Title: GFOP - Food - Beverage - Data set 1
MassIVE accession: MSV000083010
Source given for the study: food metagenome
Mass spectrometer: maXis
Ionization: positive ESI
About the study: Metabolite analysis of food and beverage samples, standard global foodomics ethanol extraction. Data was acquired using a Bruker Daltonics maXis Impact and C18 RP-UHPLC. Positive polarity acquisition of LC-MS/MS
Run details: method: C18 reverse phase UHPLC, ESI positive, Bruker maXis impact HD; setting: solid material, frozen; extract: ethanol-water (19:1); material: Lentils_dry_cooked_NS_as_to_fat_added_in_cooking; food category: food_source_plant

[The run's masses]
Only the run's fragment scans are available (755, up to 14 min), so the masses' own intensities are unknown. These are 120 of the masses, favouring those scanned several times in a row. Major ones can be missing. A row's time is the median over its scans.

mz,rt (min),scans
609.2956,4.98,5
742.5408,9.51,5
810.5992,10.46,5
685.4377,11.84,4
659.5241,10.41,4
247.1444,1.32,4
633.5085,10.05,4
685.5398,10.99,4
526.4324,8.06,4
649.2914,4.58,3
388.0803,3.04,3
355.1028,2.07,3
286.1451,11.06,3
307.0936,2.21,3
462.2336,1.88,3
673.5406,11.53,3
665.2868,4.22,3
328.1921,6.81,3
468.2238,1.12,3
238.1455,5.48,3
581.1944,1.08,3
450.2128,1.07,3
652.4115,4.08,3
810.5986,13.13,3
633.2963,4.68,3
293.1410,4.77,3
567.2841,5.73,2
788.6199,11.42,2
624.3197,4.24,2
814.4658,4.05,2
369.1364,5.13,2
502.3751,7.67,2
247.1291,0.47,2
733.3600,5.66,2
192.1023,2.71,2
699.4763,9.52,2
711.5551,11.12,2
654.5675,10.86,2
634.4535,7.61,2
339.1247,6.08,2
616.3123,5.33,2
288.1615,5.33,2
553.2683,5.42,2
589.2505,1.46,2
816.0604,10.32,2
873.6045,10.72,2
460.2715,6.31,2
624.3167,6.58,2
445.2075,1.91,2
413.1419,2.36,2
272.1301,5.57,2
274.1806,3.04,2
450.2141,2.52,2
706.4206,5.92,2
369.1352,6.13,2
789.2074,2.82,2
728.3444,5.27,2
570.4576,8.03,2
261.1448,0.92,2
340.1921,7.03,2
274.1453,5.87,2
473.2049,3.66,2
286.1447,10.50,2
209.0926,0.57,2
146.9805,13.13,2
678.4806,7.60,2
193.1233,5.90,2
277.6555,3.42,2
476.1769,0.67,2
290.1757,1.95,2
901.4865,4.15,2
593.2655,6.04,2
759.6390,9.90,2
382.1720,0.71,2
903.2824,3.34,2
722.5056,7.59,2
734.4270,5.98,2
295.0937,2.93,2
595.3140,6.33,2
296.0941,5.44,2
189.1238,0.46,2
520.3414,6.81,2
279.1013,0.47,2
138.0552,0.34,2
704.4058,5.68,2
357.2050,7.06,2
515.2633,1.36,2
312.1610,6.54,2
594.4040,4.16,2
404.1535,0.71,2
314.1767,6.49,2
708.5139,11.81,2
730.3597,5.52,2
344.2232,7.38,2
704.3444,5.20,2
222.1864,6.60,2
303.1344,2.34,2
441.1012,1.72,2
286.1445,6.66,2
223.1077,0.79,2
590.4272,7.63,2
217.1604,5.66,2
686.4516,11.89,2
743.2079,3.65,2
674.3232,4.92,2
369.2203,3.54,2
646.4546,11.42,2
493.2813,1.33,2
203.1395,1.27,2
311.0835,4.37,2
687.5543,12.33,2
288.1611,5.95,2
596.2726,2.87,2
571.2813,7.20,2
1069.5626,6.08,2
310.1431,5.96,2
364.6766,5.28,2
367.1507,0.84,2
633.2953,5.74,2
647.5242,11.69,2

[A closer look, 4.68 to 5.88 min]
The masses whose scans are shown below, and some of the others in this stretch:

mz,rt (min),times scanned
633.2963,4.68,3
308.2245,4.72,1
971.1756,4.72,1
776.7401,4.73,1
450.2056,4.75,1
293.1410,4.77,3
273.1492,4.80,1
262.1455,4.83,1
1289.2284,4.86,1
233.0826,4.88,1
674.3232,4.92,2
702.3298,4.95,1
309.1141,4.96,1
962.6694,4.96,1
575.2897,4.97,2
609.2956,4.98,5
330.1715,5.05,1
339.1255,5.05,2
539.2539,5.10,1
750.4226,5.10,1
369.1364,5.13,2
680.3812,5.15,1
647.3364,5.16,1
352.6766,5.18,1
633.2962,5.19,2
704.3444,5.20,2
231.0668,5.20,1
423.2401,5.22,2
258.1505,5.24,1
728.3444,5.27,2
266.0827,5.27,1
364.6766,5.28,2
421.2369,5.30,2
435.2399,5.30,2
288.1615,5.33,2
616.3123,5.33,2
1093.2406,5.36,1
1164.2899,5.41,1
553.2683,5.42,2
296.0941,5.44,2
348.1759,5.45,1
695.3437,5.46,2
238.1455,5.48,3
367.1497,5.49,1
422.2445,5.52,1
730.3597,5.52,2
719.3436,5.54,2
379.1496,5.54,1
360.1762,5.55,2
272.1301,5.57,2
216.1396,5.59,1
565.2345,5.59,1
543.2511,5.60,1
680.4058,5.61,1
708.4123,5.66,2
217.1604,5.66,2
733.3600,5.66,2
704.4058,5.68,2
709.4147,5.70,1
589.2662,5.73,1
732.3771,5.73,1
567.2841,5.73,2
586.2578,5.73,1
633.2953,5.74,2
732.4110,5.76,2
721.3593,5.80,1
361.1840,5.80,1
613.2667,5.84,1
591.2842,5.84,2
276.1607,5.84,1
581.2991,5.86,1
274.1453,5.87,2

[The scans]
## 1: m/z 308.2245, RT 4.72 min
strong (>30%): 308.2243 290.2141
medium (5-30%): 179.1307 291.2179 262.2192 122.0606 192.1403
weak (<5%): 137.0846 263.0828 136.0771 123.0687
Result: Likely formula C18H29NO3 ([M+H]+, ion C18H30NO3+). (p = 1.00).
Peaks:
  122.0606 C7H8NO+
  136.0771 C8H10NO+
  192.1403 C12H18NO+
  262.2192 C17H28NO+ (loss of CH2O2)
  290.2141 C18H28NO2+ (loss of H2O)
  308.2243 C18H30NO3+ precursor

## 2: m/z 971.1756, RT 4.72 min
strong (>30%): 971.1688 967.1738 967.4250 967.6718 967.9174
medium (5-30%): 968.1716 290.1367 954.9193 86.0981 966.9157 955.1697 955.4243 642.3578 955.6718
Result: By mass alone: 86.0981 C5H12N+. Formula: undetermined. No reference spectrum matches.

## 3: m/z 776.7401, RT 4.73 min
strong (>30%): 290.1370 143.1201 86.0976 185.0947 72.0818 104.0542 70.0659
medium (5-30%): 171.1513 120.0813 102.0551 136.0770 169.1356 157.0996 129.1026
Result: By mass alone: 143.1201 C7H15N2O+, 102.0551 C4H8NO2+, 86.0976 C5H12N+, 72.0818 C4H10N+, 70.0659 C4H8N+. Formula: undetermined. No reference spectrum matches.

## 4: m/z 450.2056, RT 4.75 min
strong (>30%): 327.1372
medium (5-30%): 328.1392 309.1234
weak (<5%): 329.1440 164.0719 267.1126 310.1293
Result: Ranked ion formulas (unconfirmed): C25H28N3O5+ 0.08. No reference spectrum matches.

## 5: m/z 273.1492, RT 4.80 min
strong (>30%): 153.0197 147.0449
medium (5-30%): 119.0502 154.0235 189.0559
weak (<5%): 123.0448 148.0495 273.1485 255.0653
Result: Ion formula probably C15H22NaO3+. Another ion of the same compound would help confirm this. Much of the strong signal is not assigned to this ion.

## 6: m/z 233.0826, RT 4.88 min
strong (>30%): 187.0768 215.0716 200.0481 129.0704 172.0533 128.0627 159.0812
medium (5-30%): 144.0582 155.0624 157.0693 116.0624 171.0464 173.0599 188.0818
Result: Ion formula C13H13O4+; adduct and structure open. (p = 1.00).
Peaks:
  129.0704 C10H9+
  159.0812 C11H11O+ (loss of C2H2O3)
  171.0464 C11H7O2+ (loss of C2H6O2)
  173.0599 C11H9O2+ (loss of C2H4O2)
  187.0768 C12H11O2+ (loss of CH2O2)
  215.0716 C13H11O3+ (loss of H2O)

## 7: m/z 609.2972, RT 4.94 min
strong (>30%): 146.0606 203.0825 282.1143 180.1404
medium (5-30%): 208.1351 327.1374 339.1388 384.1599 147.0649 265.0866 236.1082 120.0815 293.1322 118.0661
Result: By mass alone: 118.0661 C8H8N+. Formula: undetermined. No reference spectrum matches.

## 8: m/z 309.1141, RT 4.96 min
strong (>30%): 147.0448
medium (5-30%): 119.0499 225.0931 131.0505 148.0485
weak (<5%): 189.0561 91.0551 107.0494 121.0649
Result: Level 2: Bisdemethoxycurcumin | C19H16O4 | [M+H]+ | O=C(C=Cc1ccc(O)cc1)CC(=O)C=Cc1ccc(O)cc1 Could also be 5-hydroxy-1,7-bis(4-hydroxyphenyl)hepta-1,4,6-trien-3-one (O=C(C=Cc1ccc(O)cc1)C=C(O)C=Cc1ccc(O)cc1).
Peaks:
  91.0551 C7H7+
  107.0494 C7H7O+
  119.0499 C8H7O+
  121.0649 C8H9O+
  131.0505 C9H7O+
  147.0448 C9H7O2+
  189.0561 C11H9O3+
  225.0931 C15H13O2+ (loss of C4H4O2)

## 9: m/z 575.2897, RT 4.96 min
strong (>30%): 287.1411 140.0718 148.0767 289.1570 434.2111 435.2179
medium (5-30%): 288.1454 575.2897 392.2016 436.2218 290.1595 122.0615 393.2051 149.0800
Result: Ranked ion formulas (unconfirmed): C32H39N4O6+ 0.15. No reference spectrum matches.

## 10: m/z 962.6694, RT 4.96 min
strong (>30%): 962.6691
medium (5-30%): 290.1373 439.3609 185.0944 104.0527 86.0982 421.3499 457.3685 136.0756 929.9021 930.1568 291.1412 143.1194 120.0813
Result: By mass alone: 86.0982 C5H12N+. Formula: undetermined. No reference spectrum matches.

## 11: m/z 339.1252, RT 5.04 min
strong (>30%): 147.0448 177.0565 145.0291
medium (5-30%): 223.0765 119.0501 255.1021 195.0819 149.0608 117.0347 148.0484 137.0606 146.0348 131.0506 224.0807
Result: [M+H]+ of Demethoxycurcumin (C20H18O5); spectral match. COc1cc(C=CC(=O)CC(=O)C=Cc2ccc(O)cc2)ccc1O.
Peaks:
  119.0501 C8H7O+
  131.0506 C9H7O+
  137.0606 C8H9O2+
  145.0291 C9H5O2+
  147.0448 C9H7O2+ coumaroyl acylium
  149.0608 C9H9O2+
  177.0565 C10H9O3+ feruloyl acylium
  195.0819 C14H11O+
  223.0765 C15H11O2+
  255.1021 C16H15O3+ (loss of C4H4O2)

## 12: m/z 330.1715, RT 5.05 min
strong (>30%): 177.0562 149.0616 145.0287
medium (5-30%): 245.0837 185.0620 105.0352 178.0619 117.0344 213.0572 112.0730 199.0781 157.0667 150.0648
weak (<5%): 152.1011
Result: Ion formula C19H24NO4+; adduct and structure open. (p = 0.94). Class: Cinnamic acids and derivatives.
Peaks:
  105.0352 C7H5O+
  117.0344 C8H5O+
  145.0287 C9H5O2+
  149.0616 C9H9O2+
  157.0667 C11H9O+
  177.0562 C10H9O3+
  185.0620 C12H9O2+
  199.0781 C13H11O2+
  213.0572 C13H9O3+
  245.0837 C14H13O4+ (loss of C5H11N)

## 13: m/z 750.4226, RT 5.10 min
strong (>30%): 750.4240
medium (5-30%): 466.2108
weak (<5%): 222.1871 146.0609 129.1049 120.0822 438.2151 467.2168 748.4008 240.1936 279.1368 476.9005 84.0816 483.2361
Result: By mass alone: 84.0816 C5H10N+. Ranked ion formulas (unconfirmed): C41H61NNaO10+ 0.10. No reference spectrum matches.

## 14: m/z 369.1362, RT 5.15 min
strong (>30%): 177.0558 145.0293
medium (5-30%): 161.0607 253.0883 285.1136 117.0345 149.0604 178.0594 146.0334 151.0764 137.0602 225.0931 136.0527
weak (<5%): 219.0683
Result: Level 2: curcumin | C21H20O6 | [M+H]+ | COc1cc(C=CC(=O)CC(=O)C=Cc2ccc(O)c(OC)c2)ccc1O Alternative with the same formula: COc1cc(C=CC(=O)C=C(O)C=Cc2ccc(O)c(OC)c2)ccc1O.
Peaks:
  117.0345 C8H5O+
  137.0602 C8H9O2+
  145.0293 C9H5O2+
  149.0604 C9H9O2+
  151.0764 C9H11O2+
  161.0607 C10H9O2+
  177.0558 C10H9O3+
  219.0683 C12H11O4+
  225.0931 C15H13O2+
  253.0883 C16H13O3+
  285.1136 C17H17O4+ (loss of C4H4O2)

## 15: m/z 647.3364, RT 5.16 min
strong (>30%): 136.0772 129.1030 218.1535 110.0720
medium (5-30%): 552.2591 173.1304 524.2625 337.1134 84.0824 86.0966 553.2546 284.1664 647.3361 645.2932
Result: By mass alone: 86.0966 C5H12N+, 84.0824 C5H10N+. Formula: undetermined. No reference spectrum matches.

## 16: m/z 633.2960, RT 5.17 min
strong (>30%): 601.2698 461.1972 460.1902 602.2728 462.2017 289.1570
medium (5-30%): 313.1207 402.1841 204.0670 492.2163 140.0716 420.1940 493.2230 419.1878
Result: Likely formula C34H40N4O8 ([M+H]+, ion C34H41N4O8+). (p = 0.98).
Peaks:
  140.0716 C7H10NO2+
  204.0670 C11H10NO3+
  419.1878 C26H27O5+
  493.2230 C29H33O7+
  601.2698 C33H37N4O7+ (loss of CH4O)
Candidates for C34H40N4O8 [M+H]+, with the chance of each:
  C=CC1=C(C)C(Cc2[nH]c(C3c4[nH]c(CC5NC(=O)C(C)=C5CCO)c(C)c4C(=O)C3C(=O)OC)c(CCC(=O)O)c2C)NC1=O, p=43%
  something else, p=57%

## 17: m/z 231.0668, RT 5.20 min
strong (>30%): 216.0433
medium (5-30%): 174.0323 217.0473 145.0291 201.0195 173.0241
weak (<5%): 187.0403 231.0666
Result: Likely formula C13H10O4 ([M+H]+, ion C13H11O4+). (p = 0.99).
Peaks:
  145.0291 C9H5O2+ (loss of C4H6O2)
  187.0403 C11H7O3+ (loss of C2H4O)
  231.0666 C13H11O4+ precursor
Candidates for C13H10O4 [M+H]+, with the chance of each:
  1-(4-methoxyfuro[2,3-f][1]benzofuran-8-yl)ethanone, COc1c2ccoc2c(C(C)=O)c2ccoc12, p=9%
  Coriandrin, COc1c2ccoc2cc2cc(C)oc(=O)c12, p=8%
  Visnagin, COc1c2ccoc2cc2oc(C)cc(=O)c12, p=5%
  something else, p=78%

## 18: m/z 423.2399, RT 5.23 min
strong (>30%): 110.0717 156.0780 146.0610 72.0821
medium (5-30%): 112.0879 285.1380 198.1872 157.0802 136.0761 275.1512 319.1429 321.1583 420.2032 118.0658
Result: By mass alone: 72.0821 C4H10N+. Ranked ion formulas (unconfirmed): C24H31N4O3+ 0.13. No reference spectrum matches.

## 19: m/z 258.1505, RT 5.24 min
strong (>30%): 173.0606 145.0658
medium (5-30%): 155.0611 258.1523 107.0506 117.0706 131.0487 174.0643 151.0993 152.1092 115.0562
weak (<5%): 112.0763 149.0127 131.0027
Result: Ion formula C16H20NO2+; adduct and structure open. (p = 1.00).
Peaks:
  107.0506 C7H7O+
  115.0562 C9H7+
  117.0706 C9H9+
  131.0487 C9H7O+
  145.0658 C10H9O+
  152.1092 C9H14NO+
  173.0606 C11H9O2+ (loss of C5H11N)
  258.1523 C16H20NO2+ precursor

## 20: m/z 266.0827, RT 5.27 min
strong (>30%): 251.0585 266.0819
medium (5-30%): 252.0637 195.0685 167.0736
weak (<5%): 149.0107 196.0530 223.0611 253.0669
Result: Ion formula C16H12NO3+; adduct and structure open. (p = 1.00)

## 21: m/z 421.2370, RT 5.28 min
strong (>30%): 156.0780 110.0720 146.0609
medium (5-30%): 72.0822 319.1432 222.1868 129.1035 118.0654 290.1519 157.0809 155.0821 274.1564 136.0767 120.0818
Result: By mass alone: 72.0822 C4H10N+. Formula: undetermined. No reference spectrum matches.

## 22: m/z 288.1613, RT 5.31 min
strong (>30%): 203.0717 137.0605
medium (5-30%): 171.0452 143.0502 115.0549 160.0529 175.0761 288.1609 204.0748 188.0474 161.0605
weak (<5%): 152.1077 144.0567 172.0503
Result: Ion formula C17H22NO3+; adduct and structure open. (p = 1.00).
Peaks:
  115.0549 C9H7+
  137.0605 C8H9O2+
  143.0502 C10H7O+
  152.1077 C9H14NO+
  161.0605 C10H9O2+
  171.0452 C11H7O2+
  175.0761 C11H11O2+
  203.0717 C12H11O3+ (loss of C5H11N)
  288.1609 C17H22NO3+ precursor

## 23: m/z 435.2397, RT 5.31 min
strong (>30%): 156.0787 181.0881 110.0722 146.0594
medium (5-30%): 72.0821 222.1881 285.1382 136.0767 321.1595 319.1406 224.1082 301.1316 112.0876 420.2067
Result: By mass alone: 72.0821 C4H10N+. Formula: undetermined. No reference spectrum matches.

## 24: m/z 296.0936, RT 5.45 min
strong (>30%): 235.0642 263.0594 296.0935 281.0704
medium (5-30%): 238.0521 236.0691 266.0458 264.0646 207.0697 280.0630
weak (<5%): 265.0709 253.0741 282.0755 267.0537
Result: [M+H]+ of C17H13NO4. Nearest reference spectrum Piperolactam D, COc1c(OC)c(O)c2c3c(cc4ccccc42)NC(=O)c13; the fit is partial, so an isomer is as likely.
Peaks:
  238.0521 C14H8NO3+ (loss of C3H6O)
  266.0458 C15H8NO4+ (loss of C2H6)
  280.0630 C16H10NO4+ (loss of CH4)
  296.0935 C17H14NO4+ precursor

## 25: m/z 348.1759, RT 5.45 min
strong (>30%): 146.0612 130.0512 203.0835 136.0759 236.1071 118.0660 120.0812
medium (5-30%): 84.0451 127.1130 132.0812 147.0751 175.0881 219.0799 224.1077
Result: Likely calcium adduct ion: CaC16H33O3Cl+. (p = 0.51)

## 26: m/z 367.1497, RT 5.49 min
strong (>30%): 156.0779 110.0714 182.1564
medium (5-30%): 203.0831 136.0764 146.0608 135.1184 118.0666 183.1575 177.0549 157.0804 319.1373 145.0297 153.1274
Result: By mass alone: 135.1184 C10H15+. Formula: undetermined. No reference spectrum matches.

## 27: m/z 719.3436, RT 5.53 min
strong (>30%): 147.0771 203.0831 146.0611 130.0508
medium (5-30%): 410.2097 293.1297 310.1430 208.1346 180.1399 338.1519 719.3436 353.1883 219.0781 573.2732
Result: Ranked ion formulas (unconfirmed): C36H51N2O13+ 0.15. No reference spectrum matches.

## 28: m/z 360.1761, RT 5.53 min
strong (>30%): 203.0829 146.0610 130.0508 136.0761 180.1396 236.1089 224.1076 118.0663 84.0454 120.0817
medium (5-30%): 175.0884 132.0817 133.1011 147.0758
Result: Likely metal adduct ion. (p = 0.56)

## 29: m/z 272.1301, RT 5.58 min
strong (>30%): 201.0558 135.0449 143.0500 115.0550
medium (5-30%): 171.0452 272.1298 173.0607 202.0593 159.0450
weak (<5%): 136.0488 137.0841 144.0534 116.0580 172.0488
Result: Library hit: Piperyline; C16H17NO3; [M+H]+; O=C(C=CC=Cc1ccc2c(c1)OCO2)N1CCCC1.
Peaks:
  115.0550 C9H7+
  135.0449 C8H7O2+
  143.0500 C10H7O+
  159.0450 C10H7O2+
  171.0452 C11H7O2+
  173.0607 C11H9O2+ (loss of C5H9NO)
  201.0558 C12H9O3+ (loss of C4H9N)
  272.1298 C16H18NO3+ precursor

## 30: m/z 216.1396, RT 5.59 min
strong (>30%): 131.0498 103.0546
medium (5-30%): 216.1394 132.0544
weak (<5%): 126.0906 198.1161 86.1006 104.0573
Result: Ion formula C14H18NO+; adduct and structure open. (p = 1.00).
Peaks:
  103.0546 C8H7+
  131.0498 C9H7O+ (loss of C5H11N)
  216.1394 C14H18NO+ precursor

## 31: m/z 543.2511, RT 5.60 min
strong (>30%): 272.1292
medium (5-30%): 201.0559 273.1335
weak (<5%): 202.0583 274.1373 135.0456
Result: Comes out with scan 29, and together they fit one molecule, C16H17NO3, as [M+H]+ there and [2M+H]+ here. That would make the ion C32H35N2O6+.
Peaks:
  201.0559 C12H9O3+
  272.1292 C16H18NO3+

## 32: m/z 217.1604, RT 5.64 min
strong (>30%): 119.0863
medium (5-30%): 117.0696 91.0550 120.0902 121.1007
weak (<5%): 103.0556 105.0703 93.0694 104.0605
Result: Tentatively ar-Turmerone, CC(C)=CC(=O)CC(C)c1ccc(C)cc1 or a related isomer (C15H20O, [M+H]+). (p = 0.50).
Peaks:
  91.0550 C7H7+
  117.0696 C9H9+
  119.0863 C9H11+ (loss of C6H10O)
  121.1007 C9H13+ (loss of C6H8O)
Candidates for C15H20O [M+H]+, with the chance of each:
  ar-Turmerone, CC(C)=CC(=O)CC(C)c1ccc(C)cc1, p=47%
  something else, p=53%

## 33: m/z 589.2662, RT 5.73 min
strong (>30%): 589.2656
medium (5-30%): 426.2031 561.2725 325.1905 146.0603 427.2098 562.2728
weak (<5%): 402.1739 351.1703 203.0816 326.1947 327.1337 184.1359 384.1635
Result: Neutral losses: CO to 561.2725, C6H10O5 to 427.2098. Formula: undetermined. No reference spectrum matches.

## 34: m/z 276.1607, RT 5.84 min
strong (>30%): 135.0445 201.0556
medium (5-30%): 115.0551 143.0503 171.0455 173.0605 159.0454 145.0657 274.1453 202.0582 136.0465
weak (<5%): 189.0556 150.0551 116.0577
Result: Ion formula C16H22NO3+; adduct and structure open. (p = 1.00). Class: Benzodioxoles.
Peaks:
  115.0551 C9H7+
  135.0445 C8H7O2+
  143.0503 C10H7O+
  145.0657 C10H9O+
  150.0551 C8H8NO2+
  159.0454 C10H7O2+
  173.0605 C11H9O2+
  189.0556 C11H9O3+ (loss of C5H13N)

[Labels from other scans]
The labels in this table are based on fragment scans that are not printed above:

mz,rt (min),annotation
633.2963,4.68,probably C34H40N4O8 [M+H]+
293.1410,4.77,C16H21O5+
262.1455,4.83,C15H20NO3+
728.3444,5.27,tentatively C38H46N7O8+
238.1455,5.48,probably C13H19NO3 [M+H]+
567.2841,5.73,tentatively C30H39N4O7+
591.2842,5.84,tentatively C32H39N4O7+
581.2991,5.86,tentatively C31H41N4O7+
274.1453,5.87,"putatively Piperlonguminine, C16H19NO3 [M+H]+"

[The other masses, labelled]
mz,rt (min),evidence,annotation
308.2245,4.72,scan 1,probably C18H29NO3 [M+H]+
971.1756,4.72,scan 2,unknown
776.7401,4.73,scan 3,unknown
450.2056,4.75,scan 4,unknown
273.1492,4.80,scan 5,tentatively C15H22NaO3+ (the spectrum may be mixed)
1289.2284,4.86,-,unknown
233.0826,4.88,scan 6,C13H13O4+
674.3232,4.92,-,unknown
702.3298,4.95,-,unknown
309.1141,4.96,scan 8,"putatively Bisdemethoxycurcumin or an isomer, C19H16O4 [M+H]+"
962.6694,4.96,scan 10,unknown
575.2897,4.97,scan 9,unknown
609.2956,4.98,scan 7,unknown
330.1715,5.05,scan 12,C19H24NO4+
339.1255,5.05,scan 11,"putatively Demethoxycurcumin, C20H18O5 [M+H]+"
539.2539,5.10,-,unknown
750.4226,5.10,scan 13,unknown
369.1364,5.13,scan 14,"putatively curcumin or an isomer, C21H20O6 [M+H]+"
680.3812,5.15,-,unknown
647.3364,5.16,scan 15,unknown
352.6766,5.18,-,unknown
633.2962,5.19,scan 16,probably C34H40N4O8 [M+H]+
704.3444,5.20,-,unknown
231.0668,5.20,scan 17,probably C13H10O4 [M+H]+
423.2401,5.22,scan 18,unknown
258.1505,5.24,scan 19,C16H20NO2+
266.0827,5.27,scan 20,C16H12NO3+
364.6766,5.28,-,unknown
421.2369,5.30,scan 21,unknown
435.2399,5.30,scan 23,unknown
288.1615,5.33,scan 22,C17H22NO3+
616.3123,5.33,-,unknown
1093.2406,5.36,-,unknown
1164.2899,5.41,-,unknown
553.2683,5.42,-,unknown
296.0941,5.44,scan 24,"tentatively Piperolactam D or an isomer, C17H13NO4 [M+H]+"
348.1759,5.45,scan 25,probably a calcium adduct ion
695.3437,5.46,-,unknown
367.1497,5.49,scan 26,unknown
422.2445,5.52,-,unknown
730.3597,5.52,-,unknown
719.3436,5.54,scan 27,unknown
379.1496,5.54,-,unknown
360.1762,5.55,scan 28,probably a metal adduct ion
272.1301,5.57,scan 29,"putatively Piperyline, C16H17NO3 [M+H]+"
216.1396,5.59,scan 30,C14H18NO+
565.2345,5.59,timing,probably [2M+Na]+ of the molecule that gives 272.1301 (putatively Piperyline)
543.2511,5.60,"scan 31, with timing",probably [2M+H]+ of the molecule that gives 272.1301 (putatively Piperyline)
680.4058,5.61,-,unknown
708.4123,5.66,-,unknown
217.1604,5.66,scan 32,"tentatively ar-Turmerone or an isomer, C15H20O [M+H]+"
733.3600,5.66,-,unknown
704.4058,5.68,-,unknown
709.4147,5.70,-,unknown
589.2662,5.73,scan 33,unknown
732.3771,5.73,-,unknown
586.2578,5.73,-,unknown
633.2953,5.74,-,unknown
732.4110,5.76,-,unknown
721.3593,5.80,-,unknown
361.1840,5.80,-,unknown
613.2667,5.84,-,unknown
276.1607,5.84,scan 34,C16H22NO3+

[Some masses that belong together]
- At 5.57 min, 3 masses probably come from one molecule, putatively Piperyline (C16H17NO3): 272.1301 [M+H]+, 543.2511 [2M+H]+ and 565.2345 [2M+Na]+.